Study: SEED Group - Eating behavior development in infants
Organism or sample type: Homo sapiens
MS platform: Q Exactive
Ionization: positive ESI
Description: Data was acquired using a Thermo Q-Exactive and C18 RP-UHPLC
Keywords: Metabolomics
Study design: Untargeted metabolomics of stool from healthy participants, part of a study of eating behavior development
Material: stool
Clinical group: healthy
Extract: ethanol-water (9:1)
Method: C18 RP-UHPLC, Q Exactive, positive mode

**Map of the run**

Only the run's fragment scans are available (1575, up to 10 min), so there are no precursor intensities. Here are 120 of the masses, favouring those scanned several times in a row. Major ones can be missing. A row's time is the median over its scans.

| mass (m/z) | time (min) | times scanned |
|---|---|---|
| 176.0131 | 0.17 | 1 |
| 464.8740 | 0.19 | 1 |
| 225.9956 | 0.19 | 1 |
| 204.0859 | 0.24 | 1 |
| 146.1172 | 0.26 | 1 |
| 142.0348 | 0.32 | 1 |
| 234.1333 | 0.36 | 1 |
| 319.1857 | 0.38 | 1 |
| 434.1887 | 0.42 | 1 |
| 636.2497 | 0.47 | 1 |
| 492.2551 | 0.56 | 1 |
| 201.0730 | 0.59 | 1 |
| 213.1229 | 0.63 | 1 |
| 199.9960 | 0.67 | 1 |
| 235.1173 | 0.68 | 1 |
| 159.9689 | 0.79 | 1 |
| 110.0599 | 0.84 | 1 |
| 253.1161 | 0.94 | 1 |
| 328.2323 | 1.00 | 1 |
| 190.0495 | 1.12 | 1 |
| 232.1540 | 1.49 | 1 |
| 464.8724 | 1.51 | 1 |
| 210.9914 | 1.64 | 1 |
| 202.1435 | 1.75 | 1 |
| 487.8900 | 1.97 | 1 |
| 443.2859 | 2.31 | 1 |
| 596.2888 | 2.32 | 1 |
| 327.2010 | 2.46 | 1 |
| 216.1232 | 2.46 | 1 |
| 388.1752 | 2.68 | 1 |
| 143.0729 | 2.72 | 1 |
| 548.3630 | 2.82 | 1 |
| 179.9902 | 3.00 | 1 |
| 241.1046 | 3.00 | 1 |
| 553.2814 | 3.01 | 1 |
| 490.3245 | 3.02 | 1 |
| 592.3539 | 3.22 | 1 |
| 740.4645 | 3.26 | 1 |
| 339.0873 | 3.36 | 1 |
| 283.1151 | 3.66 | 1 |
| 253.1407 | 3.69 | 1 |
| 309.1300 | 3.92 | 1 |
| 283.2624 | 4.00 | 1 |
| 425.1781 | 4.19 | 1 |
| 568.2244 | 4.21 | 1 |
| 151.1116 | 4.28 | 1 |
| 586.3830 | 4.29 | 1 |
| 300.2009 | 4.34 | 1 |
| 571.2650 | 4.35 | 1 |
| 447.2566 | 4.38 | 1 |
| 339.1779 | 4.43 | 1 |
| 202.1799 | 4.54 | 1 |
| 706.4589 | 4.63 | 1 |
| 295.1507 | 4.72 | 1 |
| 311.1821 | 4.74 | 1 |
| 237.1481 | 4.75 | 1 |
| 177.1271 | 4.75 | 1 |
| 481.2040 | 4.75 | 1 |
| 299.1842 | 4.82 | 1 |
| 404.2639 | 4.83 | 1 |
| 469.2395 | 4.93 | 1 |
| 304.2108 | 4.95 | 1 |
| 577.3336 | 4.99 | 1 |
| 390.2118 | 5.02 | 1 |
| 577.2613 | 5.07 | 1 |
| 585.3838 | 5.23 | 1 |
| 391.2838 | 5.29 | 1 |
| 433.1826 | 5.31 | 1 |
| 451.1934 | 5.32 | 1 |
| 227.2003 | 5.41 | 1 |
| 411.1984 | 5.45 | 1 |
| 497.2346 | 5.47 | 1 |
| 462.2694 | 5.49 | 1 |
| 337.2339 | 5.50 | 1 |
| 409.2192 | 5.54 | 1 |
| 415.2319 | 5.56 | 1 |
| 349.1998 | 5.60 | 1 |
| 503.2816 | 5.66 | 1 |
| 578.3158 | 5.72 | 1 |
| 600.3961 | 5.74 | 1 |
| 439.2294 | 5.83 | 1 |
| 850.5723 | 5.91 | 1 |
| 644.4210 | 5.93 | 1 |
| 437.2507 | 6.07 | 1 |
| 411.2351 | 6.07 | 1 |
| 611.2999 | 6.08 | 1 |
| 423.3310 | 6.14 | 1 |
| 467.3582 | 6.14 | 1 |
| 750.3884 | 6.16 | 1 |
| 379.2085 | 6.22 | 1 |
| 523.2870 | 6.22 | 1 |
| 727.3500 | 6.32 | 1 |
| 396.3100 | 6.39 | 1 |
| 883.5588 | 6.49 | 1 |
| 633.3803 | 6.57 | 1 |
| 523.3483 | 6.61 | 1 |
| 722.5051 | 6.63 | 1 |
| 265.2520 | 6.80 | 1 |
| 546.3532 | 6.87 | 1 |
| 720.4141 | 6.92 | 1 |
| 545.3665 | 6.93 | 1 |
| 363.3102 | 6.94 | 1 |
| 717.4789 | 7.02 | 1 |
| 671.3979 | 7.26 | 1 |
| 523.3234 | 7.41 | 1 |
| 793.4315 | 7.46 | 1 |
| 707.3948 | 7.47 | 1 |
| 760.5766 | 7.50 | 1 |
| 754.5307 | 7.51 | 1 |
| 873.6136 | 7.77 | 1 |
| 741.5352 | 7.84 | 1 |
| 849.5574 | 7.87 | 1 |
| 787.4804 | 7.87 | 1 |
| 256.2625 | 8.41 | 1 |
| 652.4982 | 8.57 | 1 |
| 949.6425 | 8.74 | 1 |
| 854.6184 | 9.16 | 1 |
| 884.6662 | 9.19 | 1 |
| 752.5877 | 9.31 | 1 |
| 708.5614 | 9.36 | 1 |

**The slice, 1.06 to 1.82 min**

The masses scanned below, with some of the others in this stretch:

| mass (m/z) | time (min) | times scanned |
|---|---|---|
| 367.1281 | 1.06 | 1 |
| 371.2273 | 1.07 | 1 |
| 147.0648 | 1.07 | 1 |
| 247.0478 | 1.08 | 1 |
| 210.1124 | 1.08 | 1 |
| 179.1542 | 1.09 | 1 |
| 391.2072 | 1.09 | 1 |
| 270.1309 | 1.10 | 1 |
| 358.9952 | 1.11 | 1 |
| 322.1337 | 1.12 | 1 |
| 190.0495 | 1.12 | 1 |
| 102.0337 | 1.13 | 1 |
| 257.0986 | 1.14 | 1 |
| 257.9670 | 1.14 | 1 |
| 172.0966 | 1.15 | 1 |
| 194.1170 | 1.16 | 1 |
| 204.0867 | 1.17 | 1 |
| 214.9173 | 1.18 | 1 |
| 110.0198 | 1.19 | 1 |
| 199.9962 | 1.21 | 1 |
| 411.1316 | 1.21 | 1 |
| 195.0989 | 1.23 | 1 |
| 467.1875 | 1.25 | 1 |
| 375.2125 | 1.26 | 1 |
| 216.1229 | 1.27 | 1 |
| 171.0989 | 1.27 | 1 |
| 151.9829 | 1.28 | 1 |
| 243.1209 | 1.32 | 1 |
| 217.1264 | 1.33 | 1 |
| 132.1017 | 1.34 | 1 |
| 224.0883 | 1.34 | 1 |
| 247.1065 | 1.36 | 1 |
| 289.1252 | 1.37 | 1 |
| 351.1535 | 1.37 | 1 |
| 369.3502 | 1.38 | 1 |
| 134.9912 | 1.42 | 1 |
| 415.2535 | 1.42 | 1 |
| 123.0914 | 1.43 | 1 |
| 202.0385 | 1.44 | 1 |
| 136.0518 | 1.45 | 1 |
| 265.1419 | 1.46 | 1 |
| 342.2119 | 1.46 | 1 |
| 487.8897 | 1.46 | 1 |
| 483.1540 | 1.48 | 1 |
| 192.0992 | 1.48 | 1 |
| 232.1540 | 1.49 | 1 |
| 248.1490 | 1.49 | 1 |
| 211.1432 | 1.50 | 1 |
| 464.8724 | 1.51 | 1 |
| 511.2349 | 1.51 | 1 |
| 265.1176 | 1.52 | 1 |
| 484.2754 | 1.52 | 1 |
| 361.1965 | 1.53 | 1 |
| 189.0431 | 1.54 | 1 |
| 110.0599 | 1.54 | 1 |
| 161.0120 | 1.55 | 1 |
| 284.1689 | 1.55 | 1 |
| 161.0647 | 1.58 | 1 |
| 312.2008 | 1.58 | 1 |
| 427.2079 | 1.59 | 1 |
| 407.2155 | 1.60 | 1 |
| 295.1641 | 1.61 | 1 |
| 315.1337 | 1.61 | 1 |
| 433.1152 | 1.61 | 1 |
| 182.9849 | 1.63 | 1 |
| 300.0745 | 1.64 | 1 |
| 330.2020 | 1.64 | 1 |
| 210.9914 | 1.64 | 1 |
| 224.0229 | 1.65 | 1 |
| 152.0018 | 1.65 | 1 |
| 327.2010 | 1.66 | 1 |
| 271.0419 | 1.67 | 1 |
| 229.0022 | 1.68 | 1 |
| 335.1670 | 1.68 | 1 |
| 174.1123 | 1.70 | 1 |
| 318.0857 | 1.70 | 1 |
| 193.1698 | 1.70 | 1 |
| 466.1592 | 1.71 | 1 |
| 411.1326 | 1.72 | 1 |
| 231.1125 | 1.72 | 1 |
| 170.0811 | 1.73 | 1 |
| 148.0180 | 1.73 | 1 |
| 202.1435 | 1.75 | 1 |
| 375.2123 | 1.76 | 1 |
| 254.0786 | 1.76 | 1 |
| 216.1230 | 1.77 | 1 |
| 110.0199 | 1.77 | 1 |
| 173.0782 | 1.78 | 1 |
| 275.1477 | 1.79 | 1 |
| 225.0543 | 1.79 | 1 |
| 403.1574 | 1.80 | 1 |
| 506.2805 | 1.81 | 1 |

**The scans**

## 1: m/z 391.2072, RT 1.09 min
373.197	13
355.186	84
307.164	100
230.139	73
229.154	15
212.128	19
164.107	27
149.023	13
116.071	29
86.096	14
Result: Ion C17H31N2O8+, likely [M+H]+ of C17H30N2O8; structure open. Confidence 0.99. Likely class: Carboxylic acids and derivatives.
Possible structures for C17H30N2O8 [M+H]+ (probability):
  CC(C)CC(NCC(=O)C(O)C(O)C(O)CO)C(=O)N1CCCC1C(=O)O (in silico), p=0.15
  not listed, p=0.85
Annotated peaks:
  m/z 86.096 C5H12N+
  m/z 116.071 C5H10NO2+
  m/z 149.023 C8H5O3+
  m/z 164.107 C10H14NO+
  m/z 212.128 C11H18NO3+
  m/z 229.154 C11H21N2O3+
  m/z 230.139 C11H20NO4+
  m/z 307.164 C16H23N2O4+
  m/z 355.186 C17H27N2O6+ (2 H2O lost)
  m/z 373.197 C17H29N2O7+ (H2O lost)

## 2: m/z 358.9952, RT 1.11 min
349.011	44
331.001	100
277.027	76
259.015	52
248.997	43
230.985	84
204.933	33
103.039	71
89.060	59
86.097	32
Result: Losses from the precursor: CO to 331.001. Small ions: 103.039 C4H7O3+, 89.060 C4H9O2+, 86.097 C5H12N+. Often a marker: 89.060 (polyethylene glycol unit), 86.097 (leucine or isoleucine immonium); isomers are possible.

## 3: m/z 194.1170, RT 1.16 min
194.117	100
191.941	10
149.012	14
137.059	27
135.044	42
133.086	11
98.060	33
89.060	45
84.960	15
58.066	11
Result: Ion formula C11H16NO2+; adduct and structure open. Confidence 0.98.
Annotated peaks:
  m/z 58.066 C3H8N+
  m/z 98.060 C5H8NO+ (C6H8O lost)
  m/z 135.044 C8H7O2+ (C3H9N lost)
  m/z 137.059 C8H9O2+ (C3H7N lost)
  m/z 194.117 C11H16NO2+ (precursor)

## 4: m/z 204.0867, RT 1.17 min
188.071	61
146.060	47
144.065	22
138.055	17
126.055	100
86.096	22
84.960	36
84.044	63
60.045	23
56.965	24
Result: Ion formula C8H14NO5+; adduct and structure open. Confidence 0.99.
Annotated peaks:
  m/z 60.045 C2H6NO+
  m/z 84.044 C4H6NO+
  m/z 86.096 C5H12N+
  m/z 126.055 C6H8NO2+ (C2H6O3 lost)
  m/z 138.055 C7H8NO2+
  m/z 144.065 C6H10NO3+ (C2H4O2 lost)

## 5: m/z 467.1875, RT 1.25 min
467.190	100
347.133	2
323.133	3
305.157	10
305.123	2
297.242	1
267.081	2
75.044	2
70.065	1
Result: Small ions: 75.044 C3H7O2+, 70.065 C4H8N+.

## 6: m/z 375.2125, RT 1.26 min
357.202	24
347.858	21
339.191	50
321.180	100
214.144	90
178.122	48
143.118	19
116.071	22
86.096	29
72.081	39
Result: Ion C17H31N2O7+, likely [M+H]+ of C17H30N2O7; structure open. Confidence 0.94. Likely class: Carboxylic acids and derivatives.
Annotated peaks:
  m/z 72.081 C4H10N+
  m/z 86.096 C5H12N+
  m/z 116.071 C5H10NO2+
  m/z 143.118 C7H15N2O+
  m/z 178.122 C11H16NO+
  m/z 214.144 C11H20NO3+
  m/z 321.180 C17H25N2O4+ (3 H2O lost)
  m/z 339.191 C17H27N2O5+ (2 H2O lost)
  m/z 357.202 C17H29N2O6+ (H2O lost)

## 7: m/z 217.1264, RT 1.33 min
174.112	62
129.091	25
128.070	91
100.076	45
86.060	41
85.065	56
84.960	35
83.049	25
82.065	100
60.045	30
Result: Ion C10H18NO4+, likely [M+H]+ of C10H17NO4; structure open. Confidence 0.71. Likely class: Carboxylic acids and derivatives. What was isolated is the M+1 isotope of that ion.

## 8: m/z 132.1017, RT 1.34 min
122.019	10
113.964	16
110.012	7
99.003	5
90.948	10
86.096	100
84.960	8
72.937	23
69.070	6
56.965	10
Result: Ion C6H14NO2+, likely [M+H]+ of C6H13NO2; structure open. Confidence 0.97. Likely class: Carboxylic acids and derivatives.
Possible structures for C6H13NO2 [M+H]+ (probability):
  Leucine, CC(C)CC(N)C(=O)O, p=0.25
  Isoleucine, CCC(C)C(N)C(=O)O, p=0.12
  Norleucine, CCCCC(N)C(=O)O, p=0.05
  not listed, p=0.58
Annotated peaks:
  m/z 69.070 C5H9+ (CH5NO2 lost)
  m/z 86.096 C5H12N+ (CH2O2 lost)

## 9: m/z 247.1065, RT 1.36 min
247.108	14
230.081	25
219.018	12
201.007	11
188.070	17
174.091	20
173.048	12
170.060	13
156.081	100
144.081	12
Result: Ion C13H15N2O3+, likely [M+H]+ of C13H14N2O3; structure open. Confidence 0.90.
Possible structures for C13H14N2O3 [M+H]+ (probability):
  O=C(O)C1Cc2c([nH]c3ccccc23)C(CO)N1, p=0.43
  2-amino-5-(1H-indol-3-yl)-4-oxopentanoic acid, NC(CC(=O)Cc1c[nH]c2ccccc12)C(=O)O, p=0.04
  not listed, p=0.53
Annotated peaks:
  m/z 144.081 C10H10N+
  m/z 156.081 C11H10N+ (C2H5NO3 lost)
  m/z 170.060 C11H8NO+ (C2H7NO2 lost)
  m/z 174.091 C11H12NO+ (C2H3NO2 lost)
  m/z 188.070 C11H10NO2+ (C2H5NO lost)
  m/z 230.081 C13H12NO3+ (NH3 lost)
  m/z 247.108 C13H15N2O3+ (precursor)

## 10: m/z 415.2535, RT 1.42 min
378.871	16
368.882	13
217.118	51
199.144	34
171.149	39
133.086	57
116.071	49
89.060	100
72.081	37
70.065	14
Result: Ion C19H35N4O6+, likely [M+H]+ of C19H34N4O6; structure open. Confidence 0.96.
Annotated peaks:
  m/z 70.065 C4H8N+
  m/z 72.081 C4H10N+
  m/z 89.060 C4H9O2+
  m/z 116.071 C5H10NO2+
  m/z 171.149 C9H19N2O+
  m/z 199.144 C10H19N2O2+
  m/z 217.118 C9H17N2O4+

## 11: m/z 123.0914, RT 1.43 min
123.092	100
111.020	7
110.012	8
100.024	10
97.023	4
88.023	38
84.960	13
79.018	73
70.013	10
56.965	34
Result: Tentative composition C7H11N2+. The call may need more than this one scan. Much of the strong signal is not assigned to this ion.

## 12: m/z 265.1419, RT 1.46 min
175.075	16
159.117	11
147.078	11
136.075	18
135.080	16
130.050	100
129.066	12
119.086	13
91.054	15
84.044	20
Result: Small ions: 159.117 C12H15+, 135.080 C9H11O+, 129.066 C5H9N2O2+, 119.086 C9H11+, 91.054 C7H7+, 84.044 C4H6NO+. Often a marker: 91.054 (benzyl or tropylium), 84.044 (glutamate or glutamine fragment); isomers are possible.

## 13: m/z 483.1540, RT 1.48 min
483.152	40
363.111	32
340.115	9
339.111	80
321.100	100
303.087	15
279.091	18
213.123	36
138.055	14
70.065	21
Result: Losses from the precursor: C6H10O5 to 321.100. Small ions: 138.055 C7H8NO2+, 70.065 C4H8N+. Often a marker: 70.065 (proline immonium); isomers are possible. Formula candidates: C20H27N4O8S+, score 0.15.

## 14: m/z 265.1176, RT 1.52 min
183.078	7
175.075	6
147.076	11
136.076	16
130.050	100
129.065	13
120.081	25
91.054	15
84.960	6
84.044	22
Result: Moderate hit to Phenylacetylglutamine, N=C(O)CCC(N=C(O)Cc1ccccc1)C(=O)O; C13H16N2O4 as [M+H]+. The formula is firmer than the structure. Belongs to Organic acids and derivatives / Carboxylic acids and derivatives.
Annotated peaks:
  m/z 84.044 C4H6NO+
  m/z 91.054 C7H7+
  m/z 129.065 C5H9N2O2+
  m/z 130.050 C5H8NO3+
  m/z 136.076 C8H10NO+
  m/z 147.076 C5H11N2O3+

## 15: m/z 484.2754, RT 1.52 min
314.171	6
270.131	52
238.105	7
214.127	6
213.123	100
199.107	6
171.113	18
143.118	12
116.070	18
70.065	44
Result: Ion C22H38N5O7+, likely [M+H]+ of C22H37N5O7; structure open. Confidence 0.97. Likely class: Polypeptides.
Possible structures for C22H37N5O7 [M+H]+ (probability):
  CC(N)C(=O)NC(C(=O)NC(C(=O)N1CCCC1C(=O)N1CCCC1C(=O)O)C(C)O)C(C)C (in silico), p=0.16
  not listed, p=0.84
Annotated peaks:
  m/z 70.065 C4H8N+
  m/z 116.070 C5H10NO2+
  m/z 143.118 C7H15N2O+
  m/z 171.113 C8H15N2O2+
  m/z 199.107 C9H15N2O3+
  m/z 213.123 C10H17N2O3+
  m/z 314.171 C14H24N3O5+

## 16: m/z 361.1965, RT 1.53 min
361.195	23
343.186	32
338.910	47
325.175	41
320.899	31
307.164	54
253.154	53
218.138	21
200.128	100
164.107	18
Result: Tentative composition C16H29N2O7+. A better scan would help confirm this. Confidence 0.89.
Annotated peaks:
  m/z 164.107 C10H14NO+
  m/z 200.128 C10H18NO3+
  m/z 218.138 C10H20NO4+
  m/z 253.154 C13H21N2O3+
  m/z 307.164 C16H23N2O4+ (3 H2O lost)
  m/z 325.175 C16H25N2O5+ (2 H2O lost)
  m/z 343.186 C16H27N2O6+ (H2O lost)
  m/z 361.195 C16H29N2O7+ (precursor)

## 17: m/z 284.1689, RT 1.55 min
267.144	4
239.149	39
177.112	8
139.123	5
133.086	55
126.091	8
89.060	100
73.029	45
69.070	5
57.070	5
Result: Ion C11H26NO7+, likely [M+NH4]+ of C11H22O7; structure open. Confidence 0.92. Likely class: Carboxylic acids and derivatives.
Possible structures for C11H22O7 [M+NH4]+ (probability):
  O=COCCOCCOCCOCCOCCO (in silico), p=0.21
  not listed, p=0.79
Annotated peaks:
  m/z 57.070 C4H9+
  m/z 69.070 C5H9+
  m/z 73.029 C3H5O2+
  m/z 89.060 C4H9O2+
  m/z 177.112 C8H17O4+
  m/z 239.149 C10H23O6+ (CH3NO lost)
  m/z 267.144 C11H23O7+ (NH3 lost)

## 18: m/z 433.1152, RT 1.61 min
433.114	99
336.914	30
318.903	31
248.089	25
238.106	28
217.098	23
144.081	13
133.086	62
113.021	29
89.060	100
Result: Ion C17H22N4NaO6S+, likely [M+Na]+ of C17H22N4O6S; structure open. Another ion of the same compound would help confirm this. Confidence 0.73.
Annotated peaks:
  m/z 89.060 C4H9O2+
  m/z 113.021 C3H6NaO3+
  m/z 144.081 C10H10N+
  m/z 238.106 C10H17NNaO4+
  m/z 248.089 C11H15NNaO4+
  m/z 433.114 C17H22N4NaO6S+ (precursor)

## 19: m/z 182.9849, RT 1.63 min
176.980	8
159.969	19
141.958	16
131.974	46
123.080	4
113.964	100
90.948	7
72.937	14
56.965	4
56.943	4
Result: Reads as inorganic or metal-containing ion. Confidence 0.80.

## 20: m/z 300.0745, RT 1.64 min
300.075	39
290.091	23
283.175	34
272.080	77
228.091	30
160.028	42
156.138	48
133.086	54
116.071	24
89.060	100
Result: Losses from the precursor: CO to 272.080. Small ions: 116.071 C5H10NO2+, 89.060 C4H9O2+. Often a marker: 89.060 (polyethylene glycol unit); isomers are possible. Formula candidates: C12H15ClN3O4+, score 0.45.

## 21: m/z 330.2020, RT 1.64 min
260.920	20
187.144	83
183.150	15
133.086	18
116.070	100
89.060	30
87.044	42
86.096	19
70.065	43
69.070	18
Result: Tentatively Thr-Ile-Pro, CCC(C)C(NC(=O)C(N)C(C)O)C(=O)N1CCCC1C(=O)O or a related isomer (C15H27N3O5, [M+H]+). Confidence 0.50. Likely class: Carboxylic acids and derivatives.
Annotated peaks:
  m/z 69.070 C5H9+
  m/z 70.065 C4H8N+
  m/z 86.096 C5H12N+
  m/z 87.044 C4H7O2+
  m/z 89.060 C4H9O2+
  m/z 116.070 C5H10NO2+
  m/z 183.150 C10H19N2O+
  m/z 187.144 C9H19N2O2+

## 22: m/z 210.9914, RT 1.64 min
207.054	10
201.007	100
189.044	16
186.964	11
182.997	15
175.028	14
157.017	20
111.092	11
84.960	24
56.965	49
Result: Likely calcium adduct ion: CaC7H7O5+. Confidence 0.61.

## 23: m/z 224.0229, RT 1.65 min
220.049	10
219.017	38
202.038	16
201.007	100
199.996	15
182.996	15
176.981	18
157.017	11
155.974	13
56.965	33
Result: Likely calcium adduct ion: CaC8H10NO4+. Confidence 0.55.

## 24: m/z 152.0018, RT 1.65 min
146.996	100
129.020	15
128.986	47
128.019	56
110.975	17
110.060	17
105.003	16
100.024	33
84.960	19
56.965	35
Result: Reads as metal adduct ion. Confidence 0.70.

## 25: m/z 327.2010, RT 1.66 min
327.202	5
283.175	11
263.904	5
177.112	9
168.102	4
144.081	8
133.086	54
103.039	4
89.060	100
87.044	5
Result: Best structure, with high confidence: heptaethylene glycol, OCCOCCOCCOCCOCCOCCOCCO (C14H30O8, [M+H]+). Confidence 0.97. Likely class: Organooxygen compounds.
Possible structures for C14H30O8 [M+H]+ (probability):
  heptaethylene glycol, OCCOCCOCCOCCOCCOCCOCCO, p=0.97
  not listed, p=0.03
Annotated peaks:
  m/z 87.044 C4H7O2+
  m/z 89.060 C4H9O2+ (piece *CCOCCO)
  m/z 103.039 C4H7O3+
  m/z 177.112 C8H17O4+ (piece *CCOCCOCCOCCO)
  m/z 283.175 C12H27O7+ (C2H4O lost)
  m/z 327.202 C14H31O8+ (precursor)

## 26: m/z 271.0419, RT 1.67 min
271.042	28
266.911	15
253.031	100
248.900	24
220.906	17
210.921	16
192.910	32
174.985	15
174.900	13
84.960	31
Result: Ion C9H12NaO8+, likely [M+Na]+ of C9H12O8; structure open.

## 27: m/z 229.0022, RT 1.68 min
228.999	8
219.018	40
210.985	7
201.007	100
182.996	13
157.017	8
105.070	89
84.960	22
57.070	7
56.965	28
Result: Likely calcium adduct ion: CaC7H9O6+. Confidence 0.57.

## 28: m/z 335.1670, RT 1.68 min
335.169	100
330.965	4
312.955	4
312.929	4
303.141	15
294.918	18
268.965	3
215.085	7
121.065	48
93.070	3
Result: Ion C13H28NaO8+, likely [M+Na]+ of C13H28O8; structure open. Another ion of the same compound would help confirm this. Confidence 0.70.
Annotated peaks:
  m/z 93.070 C7H9+
  m/z 121.065 C8H9O+
  m/z 303.141 C12H24NaO7+ (CH4O lost)
  m/z 335.169 C13H28NaO8+ (precursor)

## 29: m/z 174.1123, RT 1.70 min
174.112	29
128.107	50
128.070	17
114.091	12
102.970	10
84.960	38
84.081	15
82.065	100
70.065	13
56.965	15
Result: Ion C8H16NO3+, likely [M+H]+ of C8H15NO3; structure open. Confidence 0.94.
Annotated peaks:
  m/z 70.065 C4H8N+
  m/z 82.065 C5H8N+ (C3H8O3 lost)
  m/z 84.081 C5H10N+ (C3H6O3 lost)
  m/z 114.091 C6H12NO+ (C2H4O2 lost)
  m/z 128.070 C6H10NO2+ (C2H6O lost)
  m/z 128.107 C7H14NO+ (CH2O2 lost)
  m/z 174.112 C8H16NO3+ (precursor)

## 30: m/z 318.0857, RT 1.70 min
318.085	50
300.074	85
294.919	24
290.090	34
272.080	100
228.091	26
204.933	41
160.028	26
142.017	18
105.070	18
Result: Losses from the precursor: H2O to 300.074, CO to 290.090, CH2O2 to 272.080. Small ions: 105.070 C8H9+.

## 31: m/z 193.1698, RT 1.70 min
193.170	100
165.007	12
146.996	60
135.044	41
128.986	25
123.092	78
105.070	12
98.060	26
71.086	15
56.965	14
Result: Tentative composition C12H21N2+. A better scan would help confirm this.

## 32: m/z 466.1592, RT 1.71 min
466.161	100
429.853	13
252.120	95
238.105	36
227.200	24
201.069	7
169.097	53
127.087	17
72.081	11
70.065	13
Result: Small ions: 169.097 C8H13N2O2+, 127.087 C6H11N2O+, 72.081 C4H10N+, 70.065 C4H8N+.

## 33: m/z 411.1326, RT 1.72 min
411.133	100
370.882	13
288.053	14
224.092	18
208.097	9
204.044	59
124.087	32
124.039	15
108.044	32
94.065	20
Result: Ion C17H23N4O6S+, likely [M+H]+ of C17H22N4O6S; structure open. Confidence 0.89. Likely class: Benzene and substituted derivatives.
Possible structures for C17H22N4O6S [M+H]+ (probability):
  Cc1cc(C)nc(NS(=O)(=O)c2ccc(NC3OCC(O)C(O)C3O)cc2)n1 (in silico), p=0.20
  not listed, p=0.80
Annotated peaks:
  m/z 94.065 C6H8N+
  m/z 108.044 C6H6NO+
  m/z 124.039 C6H6NO2+
  m/z 124.087 C6H10N3+
  m/z 208.097 C11H14NO3+
  m/z 224.092 C11H14NO4+
  m/z 288.053 C11H14NO6S+
  m/z 411.133 C17H23N4O6S+ (precursor)

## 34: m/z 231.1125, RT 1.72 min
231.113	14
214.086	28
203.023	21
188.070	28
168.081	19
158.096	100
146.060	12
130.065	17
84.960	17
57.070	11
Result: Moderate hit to Tetrahydroharman-3-carboxylic acid, CC1NC(C(=O)O)Cc2c1[nH]c1ccccc21; C13H14N2O2 as [M+H]+. The formula is firmer than the structure. Compound class: Alkaloids and derivatives > Harmala alkaloids.
Annotated peaks:
  m/z 130.065 C9H8N+
  m/z 146.060 C9H8NO+ (C4H7NO lost)
  m/z 158.096 C11H12N+ (C2H3NO2 lost)
  m/z 168.081 C12H10N+ (CH5NO2 lost)
  m/z 188.070 C11H10NO2+ (C2H5N lost)
  m/z 214.086 C13H12NO2+ (NH3 lost)
  m/z 231.113 C13H15N2O2+ (precursor)

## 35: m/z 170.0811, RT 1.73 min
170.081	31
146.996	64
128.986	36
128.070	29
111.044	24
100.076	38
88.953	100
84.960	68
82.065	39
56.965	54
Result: Tentative composition C8H12NO3+.

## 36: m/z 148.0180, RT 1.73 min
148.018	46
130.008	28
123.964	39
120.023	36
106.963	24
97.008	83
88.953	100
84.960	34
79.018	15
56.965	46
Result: Losses from the precursor: H2O to 130.008, CO to 120.023.

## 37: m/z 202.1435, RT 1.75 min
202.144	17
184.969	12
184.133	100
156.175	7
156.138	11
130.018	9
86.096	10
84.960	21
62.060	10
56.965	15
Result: Tentative composition C10H20NO3+. Confidence 0.88.
Annotated peaks:
  m/z 62.060 C2H8NO+
  m/z 86.096 C5H12N+
  m/z 156.138 C9H18NO+ (CH2O2 lost)
  m/z 184.133 C10H18NO2+ (H2O lost)
  m/z 202.144 C10H20NO3+ (precursor)

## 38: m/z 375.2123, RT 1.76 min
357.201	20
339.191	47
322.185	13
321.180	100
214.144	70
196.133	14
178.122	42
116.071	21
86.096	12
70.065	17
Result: Ion C17H31N2O7+, likely [M+H]+ of C17H30N2O7; structure open. Confidence 0.95. Likely class: Carboxylic acids and derivatives.
Annotated peaks:
  m/z 70.065 C4H8N+
  m/z 86.096 C5H12N+
  m/z 116.071 C5H10NO2+
  m/z 178.122 C11H16NO+
  m/z 196.133 C11H18NO2+
  m/z 214.144 C11H20NO3+
  m/z 321.180 C17H25N2O4+ (3 H2O lost)
  m/z 339.191 C17H27N2O5+ (2 H2O lost)
  m/z 357.201 C17H29N2O6+ (H2O lost)

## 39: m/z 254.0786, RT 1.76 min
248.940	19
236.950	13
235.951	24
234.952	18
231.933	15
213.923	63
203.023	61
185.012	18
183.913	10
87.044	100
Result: Tentative composition C13H13NNaO3+. Another ion of the same compound would help confirm this. Much of the strong signal is not assigned to this ion.

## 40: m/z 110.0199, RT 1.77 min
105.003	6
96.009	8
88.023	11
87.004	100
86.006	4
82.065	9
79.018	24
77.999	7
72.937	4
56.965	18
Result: Reads as inorganic or metal-containing ion. A better scan would help confirm this. Confidence 0.89.

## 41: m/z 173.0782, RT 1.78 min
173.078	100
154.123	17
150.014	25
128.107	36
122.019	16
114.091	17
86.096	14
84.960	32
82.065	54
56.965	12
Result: Small ions: 82.065 C5H8N+.

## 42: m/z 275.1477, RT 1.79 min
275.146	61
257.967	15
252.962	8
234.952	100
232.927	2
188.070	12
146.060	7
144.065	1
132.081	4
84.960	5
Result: Reads as inorganic or metal-containing ion. Confidence 0.80.

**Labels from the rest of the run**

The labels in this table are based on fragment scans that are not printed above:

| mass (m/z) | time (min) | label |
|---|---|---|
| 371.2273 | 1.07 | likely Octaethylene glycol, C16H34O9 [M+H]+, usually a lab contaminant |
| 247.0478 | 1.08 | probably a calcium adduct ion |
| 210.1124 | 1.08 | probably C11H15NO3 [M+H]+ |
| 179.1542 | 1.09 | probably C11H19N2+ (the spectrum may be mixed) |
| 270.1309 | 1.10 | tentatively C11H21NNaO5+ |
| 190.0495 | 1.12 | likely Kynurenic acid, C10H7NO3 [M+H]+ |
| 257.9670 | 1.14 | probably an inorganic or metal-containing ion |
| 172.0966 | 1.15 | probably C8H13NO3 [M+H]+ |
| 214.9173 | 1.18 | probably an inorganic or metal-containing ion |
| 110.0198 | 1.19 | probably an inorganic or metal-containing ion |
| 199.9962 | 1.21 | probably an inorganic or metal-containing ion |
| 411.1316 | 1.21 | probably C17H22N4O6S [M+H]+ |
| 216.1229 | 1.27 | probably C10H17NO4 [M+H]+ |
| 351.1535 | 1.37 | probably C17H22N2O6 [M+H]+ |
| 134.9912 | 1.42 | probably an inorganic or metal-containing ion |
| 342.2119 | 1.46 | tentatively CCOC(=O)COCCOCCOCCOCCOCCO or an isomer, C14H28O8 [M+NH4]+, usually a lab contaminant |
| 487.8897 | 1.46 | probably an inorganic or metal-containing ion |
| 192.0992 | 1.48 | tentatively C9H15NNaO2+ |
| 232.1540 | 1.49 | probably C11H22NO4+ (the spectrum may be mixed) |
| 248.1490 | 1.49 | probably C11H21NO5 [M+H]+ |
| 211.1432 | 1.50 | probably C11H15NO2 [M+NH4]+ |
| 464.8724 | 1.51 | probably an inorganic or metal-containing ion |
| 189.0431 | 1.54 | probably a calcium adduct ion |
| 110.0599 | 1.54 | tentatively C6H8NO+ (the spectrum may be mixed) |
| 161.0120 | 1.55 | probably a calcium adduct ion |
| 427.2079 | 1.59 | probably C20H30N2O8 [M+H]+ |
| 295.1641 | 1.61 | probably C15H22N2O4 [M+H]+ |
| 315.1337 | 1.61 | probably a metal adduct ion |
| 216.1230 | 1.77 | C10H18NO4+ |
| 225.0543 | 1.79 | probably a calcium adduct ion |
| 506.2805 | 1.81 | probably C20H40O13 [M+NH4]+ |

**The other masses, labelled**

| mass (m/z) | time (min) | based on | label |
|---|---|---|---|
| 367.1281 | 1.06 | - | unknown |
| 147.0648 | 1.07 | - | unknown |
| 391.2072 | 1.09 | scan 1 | probably C17H30N2O8 [M+H]+ |
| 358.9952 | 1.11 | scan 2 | unknown |
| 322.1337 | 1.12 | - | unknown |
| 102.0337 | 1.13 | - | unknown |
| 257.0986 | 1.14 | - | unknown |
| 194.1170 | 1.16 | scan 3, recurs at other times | C11H16NO2+ (perhaps background, or a peak's tail) |
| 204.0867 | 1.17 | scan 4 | C8H14NO5+ |
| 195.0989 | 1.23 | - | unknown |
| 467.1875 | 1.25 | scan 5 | unknown |
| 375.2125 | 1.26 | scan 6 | probably C17H30N2O7 [M+H]+ |
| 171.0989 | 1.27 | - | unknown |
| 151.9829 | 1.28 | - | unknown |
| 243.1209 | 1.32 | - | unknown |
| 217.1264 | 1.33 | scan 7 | perhaps an isotope peak of C10H18NO4+ |
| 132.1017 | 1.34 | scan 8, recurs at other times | probably C6H13NO2 [M+H]+ (perhaps background, or a peak's tail) |
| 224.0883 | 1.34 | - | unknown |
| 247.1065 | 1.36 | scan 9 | probably C13H14N2O3 [M+H]+ |
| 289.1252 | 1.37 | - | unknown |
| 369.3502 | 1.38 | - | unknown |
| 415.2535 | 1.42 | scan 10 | probably C19H34N4O6 [M+H]+ |
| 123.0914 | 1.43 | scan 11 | tentatively C7H11N2+ (the spectrum may be mixed) |
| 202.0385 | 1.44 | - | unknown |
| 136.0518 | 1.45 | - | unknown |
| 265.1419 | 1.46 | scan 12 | unknown |
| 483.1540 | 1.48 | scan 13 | unknown |
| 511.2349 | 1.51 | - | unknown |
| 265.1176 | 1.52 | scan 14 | tentatively Phenylacetylglutamine or an isomer, C13H16N2O4 [M+H]+ |
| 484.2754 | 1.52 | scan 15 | probably C22H37N5O7 [M+H]+ |
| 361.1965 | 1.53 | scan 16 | tentatively C16H29N2O7+ |
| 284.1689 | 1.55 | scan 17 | probably C11H22O7 [M+NH4]+ |
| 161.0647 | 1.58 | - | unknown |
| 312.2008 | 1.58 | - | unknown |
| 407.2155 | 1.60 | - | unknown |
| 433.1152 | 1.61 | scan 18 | probably C17H22N4O6S [M+Na]+ |
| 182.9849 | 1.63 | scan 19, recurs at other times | probably an inorganic or metal-containing ion (perhaps background, or a peak's tail) |
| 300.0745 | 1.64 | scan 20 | unknown |
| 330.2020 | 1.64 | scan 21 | tentatively Thr-Ile-Pro or an isomer, C15H27N3O5 [M+H]+ |
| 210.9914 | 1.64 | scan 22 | probably a calcium adduct ion |
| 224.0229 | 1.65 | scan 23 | probably a calcium adduct ion |
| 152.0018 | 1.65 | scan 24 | probably a metal adduct ion |
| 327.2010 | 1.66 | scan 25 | heptaethylene glycol, C14H30O8 [M+H]+, usually a lab contaminant |
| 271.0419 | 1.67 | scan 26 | probably C9H12O8 [M+Na]+ |
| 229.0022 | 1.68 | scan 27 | probably a calcium adduct ion |
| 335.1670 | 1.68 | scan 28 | probably C13H28O8 [M+Na]+ |
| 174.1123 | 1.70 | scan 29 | probably C8H15NO3 [M+H]+ |
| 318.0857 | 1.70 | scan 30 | unknown |
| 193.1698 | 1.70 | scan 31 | tentatively C12H21N2+ |
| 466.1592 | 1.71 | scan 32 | unknown |
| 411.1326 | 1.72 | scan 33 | probably C17H22N4O6S [M+H]+ |
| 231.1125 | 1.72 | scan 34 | tentatively Tetrahydroharman-3-carboxylic acid or an isomer, C13H14N2O2 [M+H]+ |
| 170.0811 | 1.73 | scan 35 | tentatively C8H12NO3+ |
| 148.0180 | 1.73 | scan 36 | unknown |
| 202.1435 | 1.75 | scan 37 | tentatively C10H20NO3+ |
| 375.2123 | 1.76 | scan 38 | probably C17H30N2O7 [M+H]+ |
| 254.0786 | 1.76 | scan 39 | tentatively C13H13NNaO3+ (the spectrum may be mixed) |
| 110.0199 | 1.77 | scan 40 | probably an inorganic or metal-containing ion |
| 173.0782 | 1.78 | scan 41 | unknown |
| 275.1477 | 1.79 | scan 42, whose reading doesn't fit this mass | unknown |
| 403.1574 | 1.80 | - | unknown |